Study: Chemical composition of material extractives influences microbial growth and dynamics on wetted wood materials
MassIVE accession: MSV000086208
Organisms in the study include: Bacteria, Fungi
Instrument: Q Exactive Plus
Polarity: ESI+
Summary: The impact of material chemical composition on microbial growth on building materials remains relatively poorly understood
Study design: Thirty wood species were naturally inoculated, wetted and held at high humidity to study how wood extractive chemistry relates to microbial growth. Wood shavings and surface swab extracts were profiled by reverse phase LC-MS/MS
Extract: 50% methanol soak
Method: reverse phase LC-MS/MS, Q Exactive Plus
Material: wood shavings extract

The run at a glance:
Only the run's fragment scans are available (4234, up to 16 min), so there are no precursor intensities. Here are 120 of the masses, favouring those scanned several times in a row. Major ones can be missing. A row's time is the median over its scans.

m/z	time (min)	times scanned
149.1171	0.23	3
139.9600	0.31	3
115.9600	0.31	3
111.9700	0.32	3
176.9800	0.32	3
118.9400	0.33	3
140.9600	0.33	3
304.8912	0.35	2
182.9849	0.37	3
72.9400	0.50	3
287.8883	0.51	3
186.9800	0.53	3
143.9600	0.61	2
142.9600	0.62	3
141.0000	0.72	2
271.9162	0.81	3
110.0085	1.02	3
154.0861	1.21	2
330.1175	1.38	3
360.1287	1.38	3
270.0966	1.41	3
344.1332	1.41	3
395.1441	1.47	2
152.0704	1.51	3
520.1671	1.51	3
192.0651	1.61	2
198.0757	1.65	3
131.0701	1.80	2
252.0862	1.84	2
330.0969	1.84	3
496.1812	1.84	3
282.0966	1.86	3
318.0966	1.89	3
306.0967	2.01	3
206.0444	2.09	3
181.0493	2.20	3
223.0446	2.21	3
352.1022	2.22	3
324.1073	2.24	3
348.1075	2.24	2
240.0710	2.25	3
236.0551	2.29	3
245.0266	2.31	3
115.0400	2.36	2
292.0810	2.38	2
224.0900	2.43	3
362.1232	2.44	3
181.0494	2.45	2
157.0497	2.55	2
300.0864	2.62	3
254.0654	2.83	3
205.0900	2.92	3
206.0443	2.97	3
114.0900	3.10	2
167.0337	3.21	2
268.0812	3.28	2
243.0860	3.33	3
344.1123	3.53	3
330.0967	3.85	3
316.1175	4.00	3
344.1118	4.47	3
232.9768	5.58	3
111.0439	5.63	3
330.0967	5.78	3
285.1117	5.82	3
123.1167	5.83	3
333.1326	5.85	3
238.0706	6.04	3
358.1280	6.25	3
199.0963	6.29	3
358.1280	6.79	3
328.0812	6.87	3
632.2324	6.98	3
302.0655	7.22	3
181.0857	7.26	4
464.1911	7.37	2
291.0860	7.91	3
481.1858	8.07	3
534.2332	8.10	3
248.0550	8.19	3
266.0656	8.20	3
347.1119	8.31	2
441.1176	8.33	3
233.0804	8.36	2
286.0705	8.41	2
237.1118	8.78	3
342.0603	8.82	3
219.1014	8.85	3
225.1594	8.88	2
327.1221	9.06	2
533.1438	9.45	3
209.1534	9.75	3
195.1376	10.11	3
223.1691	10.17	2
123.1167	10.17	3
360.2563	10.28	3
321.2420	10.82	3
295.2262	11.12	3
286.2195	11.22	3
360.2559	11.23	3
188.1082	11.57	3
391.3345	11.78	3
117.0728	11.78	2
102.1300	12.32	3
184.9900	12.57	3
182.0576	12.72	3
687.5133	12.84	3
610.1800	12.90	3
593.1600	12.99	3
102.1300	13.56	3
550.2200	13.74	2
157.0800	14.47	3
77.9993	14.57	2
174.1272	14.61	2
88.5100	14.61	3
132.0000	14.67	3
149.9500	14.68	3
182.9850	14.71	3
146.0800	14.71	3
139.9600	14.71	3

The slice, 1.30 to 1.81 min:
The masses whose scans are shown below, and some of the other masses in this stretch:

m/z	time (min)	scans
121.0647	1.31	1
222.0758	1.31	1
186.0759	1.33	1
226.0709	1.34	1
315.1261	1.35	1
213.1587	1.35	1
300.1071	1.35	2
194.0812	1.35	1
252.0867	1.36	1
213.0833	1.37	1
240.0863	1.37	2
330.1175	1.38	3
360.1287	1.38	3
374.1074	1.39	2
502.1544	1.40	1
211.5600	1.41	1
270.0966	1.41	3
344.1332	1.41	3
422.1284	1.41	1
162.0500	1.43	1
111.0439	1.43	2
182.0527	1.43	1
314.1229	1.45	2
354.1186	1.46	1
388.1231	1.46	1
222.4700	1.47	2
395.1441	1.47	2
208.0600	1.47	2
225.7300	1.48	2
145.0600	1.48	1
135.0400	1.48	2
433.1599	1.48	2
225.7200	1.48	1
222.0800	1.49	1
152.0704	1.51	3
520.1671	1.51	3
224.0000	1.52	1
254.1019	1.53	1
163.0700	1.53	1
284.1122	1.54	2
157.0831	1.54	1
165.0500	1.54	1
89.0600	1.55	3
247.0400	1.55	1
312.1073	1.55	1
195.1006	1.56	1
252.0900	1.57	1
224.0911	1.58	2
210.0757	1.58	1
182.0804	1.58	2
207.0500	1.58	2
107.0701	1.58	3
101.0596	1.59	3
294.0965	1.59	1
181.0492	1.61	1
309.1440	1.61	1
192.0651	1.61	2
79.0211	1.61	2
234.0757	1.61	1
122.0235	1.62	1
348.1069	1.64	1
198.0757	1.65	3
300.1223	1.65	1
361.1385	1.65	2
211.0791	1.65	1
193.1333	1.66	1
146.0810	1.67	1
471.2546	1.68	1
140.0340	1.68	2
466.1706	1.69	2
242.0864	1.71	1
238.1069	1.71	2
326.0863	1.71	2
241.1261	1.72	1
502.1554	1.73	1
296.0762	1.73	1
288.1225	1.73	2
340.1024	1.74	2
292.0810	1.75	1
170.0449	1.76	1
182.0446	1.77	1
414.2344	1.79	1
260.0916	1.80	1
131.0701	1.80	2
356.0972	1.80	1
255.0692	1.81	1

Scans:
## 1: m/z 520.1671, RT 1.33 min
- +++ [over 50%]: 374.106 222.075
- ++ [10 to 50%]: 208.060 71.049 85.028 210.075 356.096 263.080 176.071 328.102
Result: Best ion formula, uncertain: C21H30NO14+.
Peak formulas, by exact mass: 374.106 C15H20NO10+ (C6H10O4 lost) | 356.096 C15H18NO9+ (C6H12O5 lost) | 328.102 C14H18NO8+ (C7H12O6 lost) | 263.080 C13H13NO5+• | 222.075 C11H12NO4+ | 210.075 C10H12NO4+ | 208.060 C10H10NO4+ | 176.071 C10H10NO2+ | 85.028 C4H5O2+ | 71.049 C4H7O+

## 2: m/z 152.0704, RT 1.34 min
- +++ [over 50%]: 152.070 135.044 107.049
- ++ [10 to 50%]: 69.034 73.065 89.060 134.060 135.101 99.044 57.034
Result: Composition C8H10NO2+; not identified further.
Peak formulas, by exact mass: 152.070 precursor | 135.044 C8H7O2+ (NH3 lost) | 134.060 C8H8NO+ (H2O lost) | 107.049 C7H7O+ (CH3NO lost) | 99.044 C5H7O2+ (C3H3N lost) | 69.034 C4H5O+ (C4H5NO lost) | 57.034 C3H5O+ (C5H5NO lost)

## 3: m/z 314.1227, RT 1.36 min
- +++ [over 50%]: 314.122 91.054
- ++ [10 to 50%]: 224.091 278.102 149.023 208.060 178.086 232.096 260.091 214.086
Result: Composition C14H20NO7+; not identified further.
Peak formulas, by exact mass: 314.122 precursor | 278.102 C14H16NO5+ (2 H2O lost) | 260.091 C14H14NO4+ (3 H2O lost) | 232.096 C13H14NO3+ | 224.091 C11H14NO4+ (C3H6O3 lost) | 214.086 C13H12NO2+ | 208.060 C10H10NO4+ (C4H10O3 lost) | 178.086 C10H12NO2+ (C4H8O5 lost) | 149.023 C8H5O3+ (C6H15NO4 lost) | 91.054 C7H7+

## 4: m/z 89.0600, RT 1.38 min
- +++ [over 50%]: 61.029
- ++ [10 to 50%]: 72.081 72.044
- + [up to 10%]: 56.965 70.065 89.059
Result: [M+H]+ of C4H8O2; best candidate, uncertain: Ethyl acetate, CCOC(C)=O. A better scan would help confirm this.
Ranked candidates for C4H8O2 [M+H]+: Ethyl acetate, CCOC(C)=O: 68% | not listed: 32%
Peak formulas, by exact mass: 89.059 precursor | 61.029 C2H5O2+ (C2H4 lost)

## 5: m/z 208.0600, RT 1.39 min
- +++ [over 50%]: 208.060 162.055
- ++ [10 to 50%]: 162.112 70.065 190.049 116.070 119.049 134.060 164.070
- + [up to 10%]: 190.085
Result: Composition C10H10NO4+; not identified further.
Peak formulas, by exact mass: 208.060 precursor | 190.049 C10H8NO3+ (H2O lost) | 164.070 C9H10NO2+ (CO2 lost) | 162.055 C9H8NO2+ (CH2O2 lost) | 134.060 C8H8NO+ (C2H2O3 lost) | 119.049 C8H7O+ (C2H3NO3 lost)

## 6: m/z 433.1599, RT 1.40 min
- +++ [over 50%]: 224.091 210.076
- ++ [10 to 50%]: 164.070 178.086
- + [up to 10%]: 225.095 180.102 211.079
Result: Not annotated.

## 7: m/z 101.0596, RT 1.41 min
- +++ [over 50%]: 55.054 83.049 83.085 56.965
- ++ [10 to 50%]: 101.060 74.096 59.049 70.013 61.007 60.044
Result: Composition C5H9O2+; not identified further. Possibly formed in the source.

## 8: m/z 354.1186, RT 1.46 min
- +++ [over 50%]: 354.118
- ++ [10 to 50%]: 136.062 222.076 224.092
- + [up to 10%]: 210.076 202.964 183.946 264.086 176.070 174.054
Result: Losses from the precursor: C5H8O4 to 222.076, C6H12O6 to 174.054.

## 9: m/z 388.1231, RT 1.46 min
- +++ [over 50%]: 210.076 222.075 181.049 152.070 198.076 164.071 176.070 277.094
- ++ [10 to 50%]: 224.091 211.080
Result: Level 4: C16H22NO10+.
Peak formulas, by exact mass: 277.094 C14H15NO5+• | 224.091 C11H14NO4+ (C5H8O6 lost) | 222.075 C11H12NO4+ (C5H10O6 lost) | 210.076 C10H12NO4+ (C6H10O6 lost) | 198.076 C9H12NO4+ (C7H10O6 lost) | 181.049 C9H9O4+ | 176.070 C10H10NO2+ | 164.071 C9H10NO2+ | 152.070 C8H10NO2+

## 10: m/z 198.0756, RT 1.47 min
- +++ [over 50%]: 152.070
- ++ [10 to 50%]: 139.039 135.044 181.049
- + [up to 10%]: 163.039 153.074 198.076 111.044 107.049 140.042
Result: [M+H]+ of dopa (C9H11NO4); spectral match. NC(Cc1ccc(O)c(O)c1)C(=O)O.
Peak formulas, by exact mass: 198.076 precursor | 181.049 C9H9O4+ (NH3 lost) | 163.039 C9H7O3+ (H2O + NH3 lost) | 152.070 C8H10NO2+ (CH2O2 lost) | 139.039 C7H7O3+ (C2H5NO lost) | 135.044 C8H7O2+ (CH5NO2 lost) | 111.044 C6H7O2+ (C3H5NO2 lost) | 107.049 C7H7O+ (C2H5NO3 lost)

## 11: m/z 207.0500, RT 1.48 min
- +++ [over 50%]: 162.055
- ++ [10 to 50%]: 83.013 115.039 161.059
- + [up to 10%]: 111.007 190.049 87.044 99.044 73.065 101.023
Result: Ion C7H11O7+, likely [M+H]+ of C7H10O7; structure open. Much of the strong signal is not assigned to this ion.

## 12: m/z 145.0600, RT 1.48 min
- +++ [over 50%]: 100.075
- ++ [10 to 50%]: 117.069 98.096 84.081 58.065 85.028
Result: Fragments with one fitting formula: 85.028 C4H5O2+, 58.065 C3H8N+.

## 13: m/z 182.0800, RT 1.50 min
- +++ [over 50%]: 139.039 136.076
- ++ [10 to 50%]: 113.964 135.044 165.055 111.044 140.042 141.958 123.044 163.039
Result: Ion C9H12NO3+, likely [M+H]+ of C9H11NO3; structure open.
Ranked candidates for C9H11NO3 [M+H]+: Tyrosine, NC(Cc1ccc(O)cc1)C(=O)O: 25% | not listed: 75%
Peak formulas, by exact mass: 165.055 C9H9O3+ (NH3 lost) | 139.039 C7H7O3+ (C2H5N lost) | 136.076 C8H10NO+ (CH2O2 lost) | 135.044 C8H7O2+ (CH5NO lost) | 123.044 C7H7O2+ (C2H5NO lost) | 111.044 C6H7O2+ (C3H5NO lost)

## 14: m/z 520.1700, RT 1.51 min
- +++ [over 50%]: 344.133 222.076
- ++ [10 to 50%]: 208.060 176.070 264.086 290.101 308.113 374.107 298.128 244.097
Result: Ion C21H30NO14+, likely [M+H]+ of C21H29NO14; structure open.
Peak formulas, by exact mass: 374.107 C15H20NO10+ (C6H10O4 lost) | 344.133 C15H22NO8+ (C6H8O6 lost) | 308.113 C15H18NO6+ | 298.128 C14H20NO6+ | 290.101 C15H16NO5+ | 264.086 C13H14NO5+ | 244.097 C14H14NO3+ | 222.076 C11H12NO4+ | 208.060 C10H10NO4+ | 176.070 C10H10NO2+

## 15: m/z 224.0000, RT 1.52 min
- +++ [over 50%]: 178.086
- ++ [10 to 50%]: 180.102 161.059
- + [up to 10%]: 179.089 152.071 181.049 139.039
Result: Best ion formula, uncertain: C9H9Cl2NNa+. Much of the strong signal is not assigned to this ion.

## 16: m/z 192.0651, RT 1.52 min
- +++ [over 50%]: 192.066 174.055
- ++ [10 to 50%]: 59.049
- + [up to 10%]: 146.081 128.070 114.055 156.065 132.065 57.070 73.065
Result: Ion C10H10NO3+, likely [M+H]+ of C10H9NO3; structure open.
Peak formulas, by exact mass: 192.066 precursor | 174.055 C10H8NO2+ (H2O lost)

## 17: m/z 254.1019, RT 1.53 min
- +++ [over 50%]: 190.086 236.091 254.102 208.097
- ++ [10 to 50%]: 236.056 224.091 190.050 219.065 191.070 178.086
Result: Ion C12H16NO5+, likely [M+H]+ of C12H15NO5; structure open.
Peak formulas, by exact mass: 254.102 precursor | 236.091 C12H14NO4+ (H2O lost) | 224.091 C11H14NO4+ (CH2O lost) | 219.065 C12H11O4+ (H2O + NH3 lost) | 208.097 C11H14NO3+ (CH2O2 lost) | 191.070 C11H11O3+ (CH5NO2 lost) | 190.086 C11H12NO2+ (CH2O2 + H2O lost) | 190.050 C10H8NO3+ | 178.086 C10H12NO2+ (C2H4O3 lost)

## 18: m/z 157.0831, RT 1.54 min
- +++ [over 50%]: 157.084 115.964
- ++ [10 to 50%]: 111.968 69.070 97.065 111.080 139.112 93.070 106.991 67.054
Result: Best ion formula, uncertain: C6H14NaO3+. A better scan would help confirm this. Much of the strong signal is not assigned to this ion.

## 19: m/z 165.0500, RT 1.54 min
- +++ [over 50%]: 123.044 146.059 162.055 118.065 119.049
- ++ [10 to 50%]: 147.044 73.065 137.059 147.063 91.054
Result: Fragments with one fitting formula: 118.065 C8H8N+.

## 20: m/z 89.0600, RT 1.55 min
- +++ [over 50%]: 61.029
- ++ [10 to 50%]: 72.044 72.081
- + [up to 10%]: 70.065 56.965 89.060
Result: [M+H]+ of C4H8O2, probably Ethyl acetate, CCOC(C)=O.
Ranked candidates for C4H8O2 [M+H]+: Ethyl acetate, CCOC(C)=O: 72% | not listed: 28%
Peak formulas, by exact mass: 89.060 precursor | 61.029 C2H5O2+ (C2H4 lost)

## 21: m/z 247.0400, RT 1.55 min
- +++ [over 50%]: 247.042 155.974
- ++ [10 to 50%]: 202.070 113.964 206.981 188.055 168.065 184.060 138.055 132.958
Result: Fragments with one fitting formula: 138.055 C7H8NO2+.

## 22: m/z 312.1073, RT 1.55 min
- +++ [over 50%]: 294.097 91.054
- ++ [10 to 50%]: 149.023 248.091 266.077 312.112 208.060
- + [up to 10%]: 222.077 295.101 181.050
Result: Ion C14H18NO7+, likely [M+H]+ of C14H17NO7; structure open.
Peak formulas, by exact mass: 294.097 C14H16NO6+ (H2O lost) | 266.077 C13H14O6+• | 248.091 C13H14NO4+ (CH2O2 + H2O lost) | 222.077 C11H12NO4+ (C3H6O3 lost) | 208.060 C10H10NO4+ (C4H8O3 lost) | 181.050 C9H9O4+ (C5H9NO3 lost) | 149.023 C8H5O3+ (C6H13NO4 lost) | 91.054 C7H7+

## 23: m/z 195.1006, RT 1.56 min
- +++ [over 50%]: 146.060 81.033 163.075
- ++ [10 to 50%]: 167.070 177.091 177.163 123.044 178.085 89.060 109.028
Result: Ion C11H15O3+, likely [M+H]+ of C11H14O3; structure open.
Peak formulas, by exact mass: 177.091 C11H13O2+ (H2O lost) | 167.070 C9H11O3+ (C2H4 lost) | 163.075 C10H11O2+ (CH4O lost) | 123.044 C7H7O2+ (C4H8O lost) | 109.028 C6H5O2+ (C5H10O lost) | 81.033 C5H5O+ (C6H10O2 lost)

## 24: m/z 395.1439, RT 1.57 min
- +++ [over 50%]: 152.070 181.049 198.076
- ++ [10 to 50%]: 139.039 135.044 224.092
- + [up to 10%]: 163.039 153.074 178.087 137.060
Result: Composition C18H23N2O8+; not identified further. Likely class: Carboxylic acids and derivatives.
Peak formulas, by exact mass: 224.092 C11H14NO4+ (C7H9NO4 lost) | 198.076 C9H12NO4+ (C9H11NO4 lost) | 181.049 C9H9O4+ | 163.039 C9H7O3+ | 152.070 C8H10NO2+ | 139.039 C7H7O3+ | 135.044 C8H7O2+

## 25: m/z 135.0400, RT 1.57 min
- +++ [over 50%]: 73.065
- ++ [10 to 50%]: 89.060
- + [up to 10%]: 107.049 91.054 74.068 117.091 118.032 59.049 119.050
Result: No confident match or formula.

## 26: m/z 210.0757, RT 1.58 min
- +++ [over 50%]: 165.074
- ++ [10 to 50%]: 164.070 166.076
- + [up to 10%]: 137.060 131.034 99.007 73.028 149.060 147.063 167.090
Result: Ion C10H12NO4+, likely [M+H]+ of C10H11NO4; structure open. Much of the strong signal is not assigned to this ion.

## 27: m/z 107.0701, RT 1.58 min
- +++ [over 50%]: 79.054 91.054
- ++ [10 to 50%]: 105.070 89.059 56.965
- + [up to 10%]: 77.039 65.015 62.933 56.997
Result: Composition C4H11O3+; not identified further. Much of the strong signal is not assigned to this ion.

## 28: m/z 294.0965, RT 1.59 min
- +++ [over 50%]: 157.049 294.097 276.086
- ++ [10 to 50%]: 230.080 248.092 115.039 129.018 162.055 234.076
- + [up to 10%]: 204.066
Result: Elutes with scan 22, and the two masses fit one molecule, C14H17NO7, as [M+H]+ there and [M+H-H2O]+ here. That would make the ion C14H16NO6+.
Peak formulas, by exact mass: 294.097 precursor | 276.086 C14H14NO5+ (H2O lost) | 248.092 C13H14NO4+ (CH2O2 lost) | 234.076 C12H12NO4+ (C2H4O2 lost) | 230.080 C13H12NO3+ (CH2O2 + H2O lost) | 204.066 C11H10NO3+ (C3H6O3 lost) | 162.055 C9H8NO2+ (C5H8O4 lost) | 157.049 C7H9O4+ (C7H7NO2 lost) | 129.018 C5H5O4+ (C9H11NO2 lost) | 115.039 C5H7O3+ (C9H9NO3 lost)

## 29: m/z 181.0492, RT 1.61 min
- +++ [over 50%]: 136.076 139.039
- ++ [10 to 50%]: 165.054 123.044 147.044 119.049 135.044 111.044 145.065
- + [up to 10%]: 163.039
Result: Comes out with scan 10, and the two masses fit one molecule, C9H11NO4, as [M+H]+ there and [M+H-NH3]+ here. So this ion is probably C9H9O4+.

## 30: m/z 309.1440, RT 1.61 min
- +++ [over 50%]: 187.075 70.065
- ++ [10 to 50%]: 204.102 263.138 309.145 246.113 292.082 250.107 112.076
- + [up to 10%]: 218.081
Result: Composition C15H21N2O5+; not identified further.
Peak formulas, by exact mass: 309.145 precursor | 263.138 C14H19N2O3+ (CH2O2 lost) | 250.107 C13H16NO4+ (C2H5NO lost) | 246.113 C14H16NO3+ (CH5NO2 lost) | 218.081 C12H12NO3+ (C3H9NO2 lost) | 204.102 C12H14NO2+ (C3H7NO3 lost) | 187.075 C12H11O2+ (C3H10N2O3 lost) | 112.076 C6H10NO+ (C9H11NO4 lost) | 70.065 C4H8N+

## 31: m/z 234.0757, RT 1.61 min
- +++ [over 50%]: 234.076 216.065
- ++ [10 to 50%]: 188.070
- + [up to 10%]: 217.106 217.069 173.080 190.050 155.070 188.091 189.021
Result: Ion C12H12NO4+, likely [M+H]+ of C12H11NO4; structure open.
Peak formulas, by exact mass: 234.076 precursor | 216.065 C12H10NO3+ (H2O lost) | 188.070 C11H10NO2+ (CH2O2 lost)

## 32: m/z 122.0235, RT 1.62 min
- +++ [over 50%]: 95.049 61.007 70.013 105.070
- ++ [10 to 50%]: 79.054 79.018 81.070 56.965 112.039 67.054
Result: Composition C6H4NO2+; not identified further. Much of the strong signal is not assigned to this ion.

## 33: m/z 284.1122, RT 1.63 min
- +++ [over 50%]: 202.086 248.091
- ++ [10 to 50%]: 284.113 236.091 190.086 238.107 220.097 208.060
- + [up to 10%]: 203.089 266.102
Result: Ion C13H18NO6+, likely [M+H]+ of C13H17NO6; structure open.
Peak formulas, by exact mass: 284.113 precursor | 266.102 C13H16NO5+ (H2O lost) | 248.091 C13H14NO4+ (2 H2O lost) | 238.107 C12H16NO4+ (CH2O2 lost) | 236.091 C12H14NO4+ (CH4O2 lost) | 220.097 C12H14NO3+ (CH2O2 + H2O lost) | 208.060 C10H10NO4+ (C3H8O2 lost) | 202.086 C12H12NO2+ | 190.086 C11H12NO2+ (C2H6O4 lost)

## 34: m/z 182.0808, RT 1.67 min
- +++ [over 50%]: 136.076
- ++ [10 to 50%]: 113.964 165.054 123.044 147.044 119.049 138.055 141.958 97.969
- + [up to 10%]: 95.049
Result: Losses from the precursor: NH3 to 165.054, H2O + NH3 to 147.044, CH2O2 to 136.076.

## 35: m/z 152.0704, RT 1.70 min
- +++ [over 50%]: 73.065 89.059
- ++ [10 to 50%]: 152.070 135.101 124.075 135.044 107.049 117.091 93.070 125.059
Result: Composition C8H10NO2+; not identified further.

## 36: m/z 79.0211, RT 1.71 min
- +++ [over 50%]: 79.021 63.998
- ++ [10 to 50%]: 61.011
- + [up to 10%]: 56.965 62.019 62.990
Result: [M+H]+ of C2H6OS; probably Dimethyl sulfoxide, C[S+](C)[O-] or a near isomer.
Ranked candidates for C2H6OS [M+H]+: Dimethyl sulfoxide, C[S+](C)[O-]: 39% | not listed: 61%
Peak formulas, by exact mass: 79.021 precursor | 61.011 C2H5S+ (H2O lost)

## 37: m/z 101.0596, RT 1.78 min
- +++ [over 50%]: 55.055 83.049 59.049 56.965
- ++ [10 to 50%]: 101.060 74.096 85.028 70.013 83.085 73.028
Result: Composition C5H9O2+; not identified further. Possibly formed in the source.
Peak formulas, by exact mass: 101.060 precursor | 85.028 C4H5O2+ (CH4 lost) | 83.049 C5H7O+ (H2O lost) | 73.028 C3H5O2+ (C2H4 lost) | 59.049 C3H7O+ (C2H2O lost) | 55.055 C4H7+ (CH2O2 lost)

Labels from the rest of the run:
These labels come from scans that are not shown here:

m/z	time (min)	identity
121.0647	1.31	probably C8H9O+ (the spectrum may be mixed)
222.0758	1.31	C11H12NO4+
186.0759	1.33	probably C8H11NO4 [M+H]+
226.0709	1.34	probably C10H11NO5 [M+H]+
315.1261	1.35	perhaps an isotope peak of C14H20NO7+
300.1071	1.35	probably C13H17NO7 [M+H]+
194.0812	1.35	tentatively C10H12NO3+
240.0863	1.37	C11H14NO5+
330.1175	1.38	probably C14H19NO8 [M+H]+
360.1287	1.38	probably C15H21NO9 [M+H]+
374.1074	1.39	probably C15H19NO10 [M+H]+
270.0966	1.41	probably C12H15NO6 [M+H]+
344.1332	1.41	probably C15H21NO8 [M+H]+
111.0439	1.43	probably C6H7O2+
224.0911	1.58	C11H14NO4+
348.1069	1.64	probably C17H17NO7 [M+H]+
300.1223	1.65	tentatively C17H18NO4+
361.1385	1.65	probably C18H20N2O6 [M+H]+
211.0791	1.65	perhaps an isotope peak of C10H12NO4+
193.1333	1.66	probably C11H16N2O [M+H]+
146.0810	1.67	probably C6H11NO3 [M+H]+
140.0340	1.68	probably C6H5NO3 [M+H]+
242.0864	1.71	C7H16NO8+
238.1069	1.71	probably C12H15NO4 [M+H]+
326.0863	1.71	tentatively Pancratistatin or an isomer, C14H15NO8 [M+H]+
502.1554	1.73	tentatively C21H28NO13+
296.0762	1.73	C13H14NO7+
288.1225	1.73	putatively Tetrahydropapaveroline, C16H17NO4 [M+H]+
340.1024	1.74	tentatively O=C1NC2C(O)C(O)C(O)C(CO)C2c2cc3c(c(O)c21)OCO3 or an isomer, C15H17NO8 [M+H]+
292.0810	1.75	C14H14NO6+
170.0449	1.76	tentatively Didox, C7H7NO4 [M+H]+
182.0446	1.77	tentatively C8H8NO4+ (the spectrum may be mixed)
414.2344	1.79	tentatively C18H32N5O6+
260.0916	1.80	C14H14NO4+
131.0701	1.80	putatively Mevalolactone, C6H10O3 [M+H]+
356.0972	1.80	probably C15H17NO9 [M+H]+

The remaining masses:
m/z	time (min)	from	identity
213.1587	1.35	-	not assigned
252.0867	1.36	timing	probably [M+H-H2O]+ of the molecule that gives 270.0966 (C12H15NO6)
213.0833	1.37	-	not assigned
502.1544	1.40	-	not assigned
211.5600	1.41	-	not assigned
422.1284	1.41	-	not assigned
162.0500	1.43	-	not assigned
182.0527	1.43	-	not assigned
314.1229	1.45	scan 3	C14H20NO7+
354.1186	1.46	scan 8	not assigned
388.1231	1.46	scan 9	C16H22NO10+
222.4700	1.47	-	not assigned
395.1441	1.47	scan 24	C18H23N2O8+
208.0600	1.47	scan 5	C10H10NO4+
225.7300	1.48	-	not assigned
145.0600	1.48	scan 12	not assigned
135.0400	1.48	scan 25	not assigned
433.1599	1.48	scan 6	not assigned
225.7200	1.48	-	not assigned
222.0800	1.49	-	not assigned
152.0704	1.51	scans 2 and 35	C8H10NO2+
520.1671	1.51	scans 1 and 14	probably C21H29NO14 [M+H]+
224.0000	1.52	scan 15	tentatively C9H9Cl2NNa+ (the spectrum may be mixed)
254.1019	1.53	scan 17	probably C12H15NO5 [M+H]+
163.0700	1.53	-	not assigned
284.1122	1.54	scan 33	probably C13H17NO6 [M+H]+
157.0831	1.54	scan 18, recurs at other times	tentatively C6H14NaO3+ (the spectrum may be mixed) (perhaps background, or a peak's tail)
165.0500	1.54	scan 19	not assigned
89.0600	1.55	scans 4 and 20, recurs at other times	likely Ethyl acetate, C4H8O2 [M+H]+, usually a lab contaminant (perhaps background, or a peak's tail)
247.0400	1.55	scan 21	not assigned
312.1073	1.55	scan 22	probably C14H17NO7 [M+H]+
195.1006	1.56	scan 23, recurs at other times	probably C11H14O3 [M+H]+ (perhaps background, or a peak's tail)
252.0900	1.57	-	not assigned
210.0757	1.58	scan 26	probably C10H11NO4 [M+H]+ (the spectrum may be mixed)
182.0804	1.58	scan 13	probably C9H11NO3 [M+H]+
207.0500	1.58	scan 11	probably C7H10O7 [M+H]+ (the spectrum may be mixed)
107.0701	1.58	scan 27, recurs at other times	probably C4H11O3+ (the spectrum may be mixed) (perhaps background, or a peak's tail)
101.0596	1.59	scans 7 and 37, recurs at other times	probably C5H9O2+ (perhaps background, or a peak's tail)
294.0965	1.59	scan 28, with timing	probably [M+H-H2O]+ of the molecule that gives 312.1073 (C14H17NO7)
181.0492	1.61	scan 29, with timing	probably [M+H-NH3]+ of the molecule that gives 198.0757 (putatively dopa)
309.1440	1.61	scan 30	C15H21N2O5+
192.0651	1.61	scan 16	probably C10H9NO3 [M+H]+
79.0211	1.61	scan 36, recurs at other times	likely Dimethyl sulfoxide or an isomer, C2H6OS [M+H]+, usually a lab contaminant (perhaps background, or a peak's tail)
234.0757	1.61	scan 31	probably C12H11NO4 [M+H]+
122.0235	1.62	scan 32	probably C6H4NO2+ (the spectrum may be mixed)
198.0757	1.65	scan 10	putatively dopa, C9H11NO4 [M+H]+
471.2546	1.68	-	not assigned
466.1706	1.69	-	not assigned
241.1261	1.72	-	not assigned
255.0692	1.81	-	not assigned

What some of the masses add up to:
- At 1.41 min, 2 masses probably come from one molecule, C12H15NO6: 270.0966 [M+H]+ and 252.0867 [M+H-H2O]+.
- At 1.55 min, 2 masses probably come from one molecule, C14H17NO7: 312.1073 [M+H]+ and 294.0965 [M+H-H2O]+.
- At 1.65 min, 2 masses probably come from one molecule, putatively dopa (C9H11NO4): 198.0757 [M+H]+ and 181.0492 [M+H-NH3]+.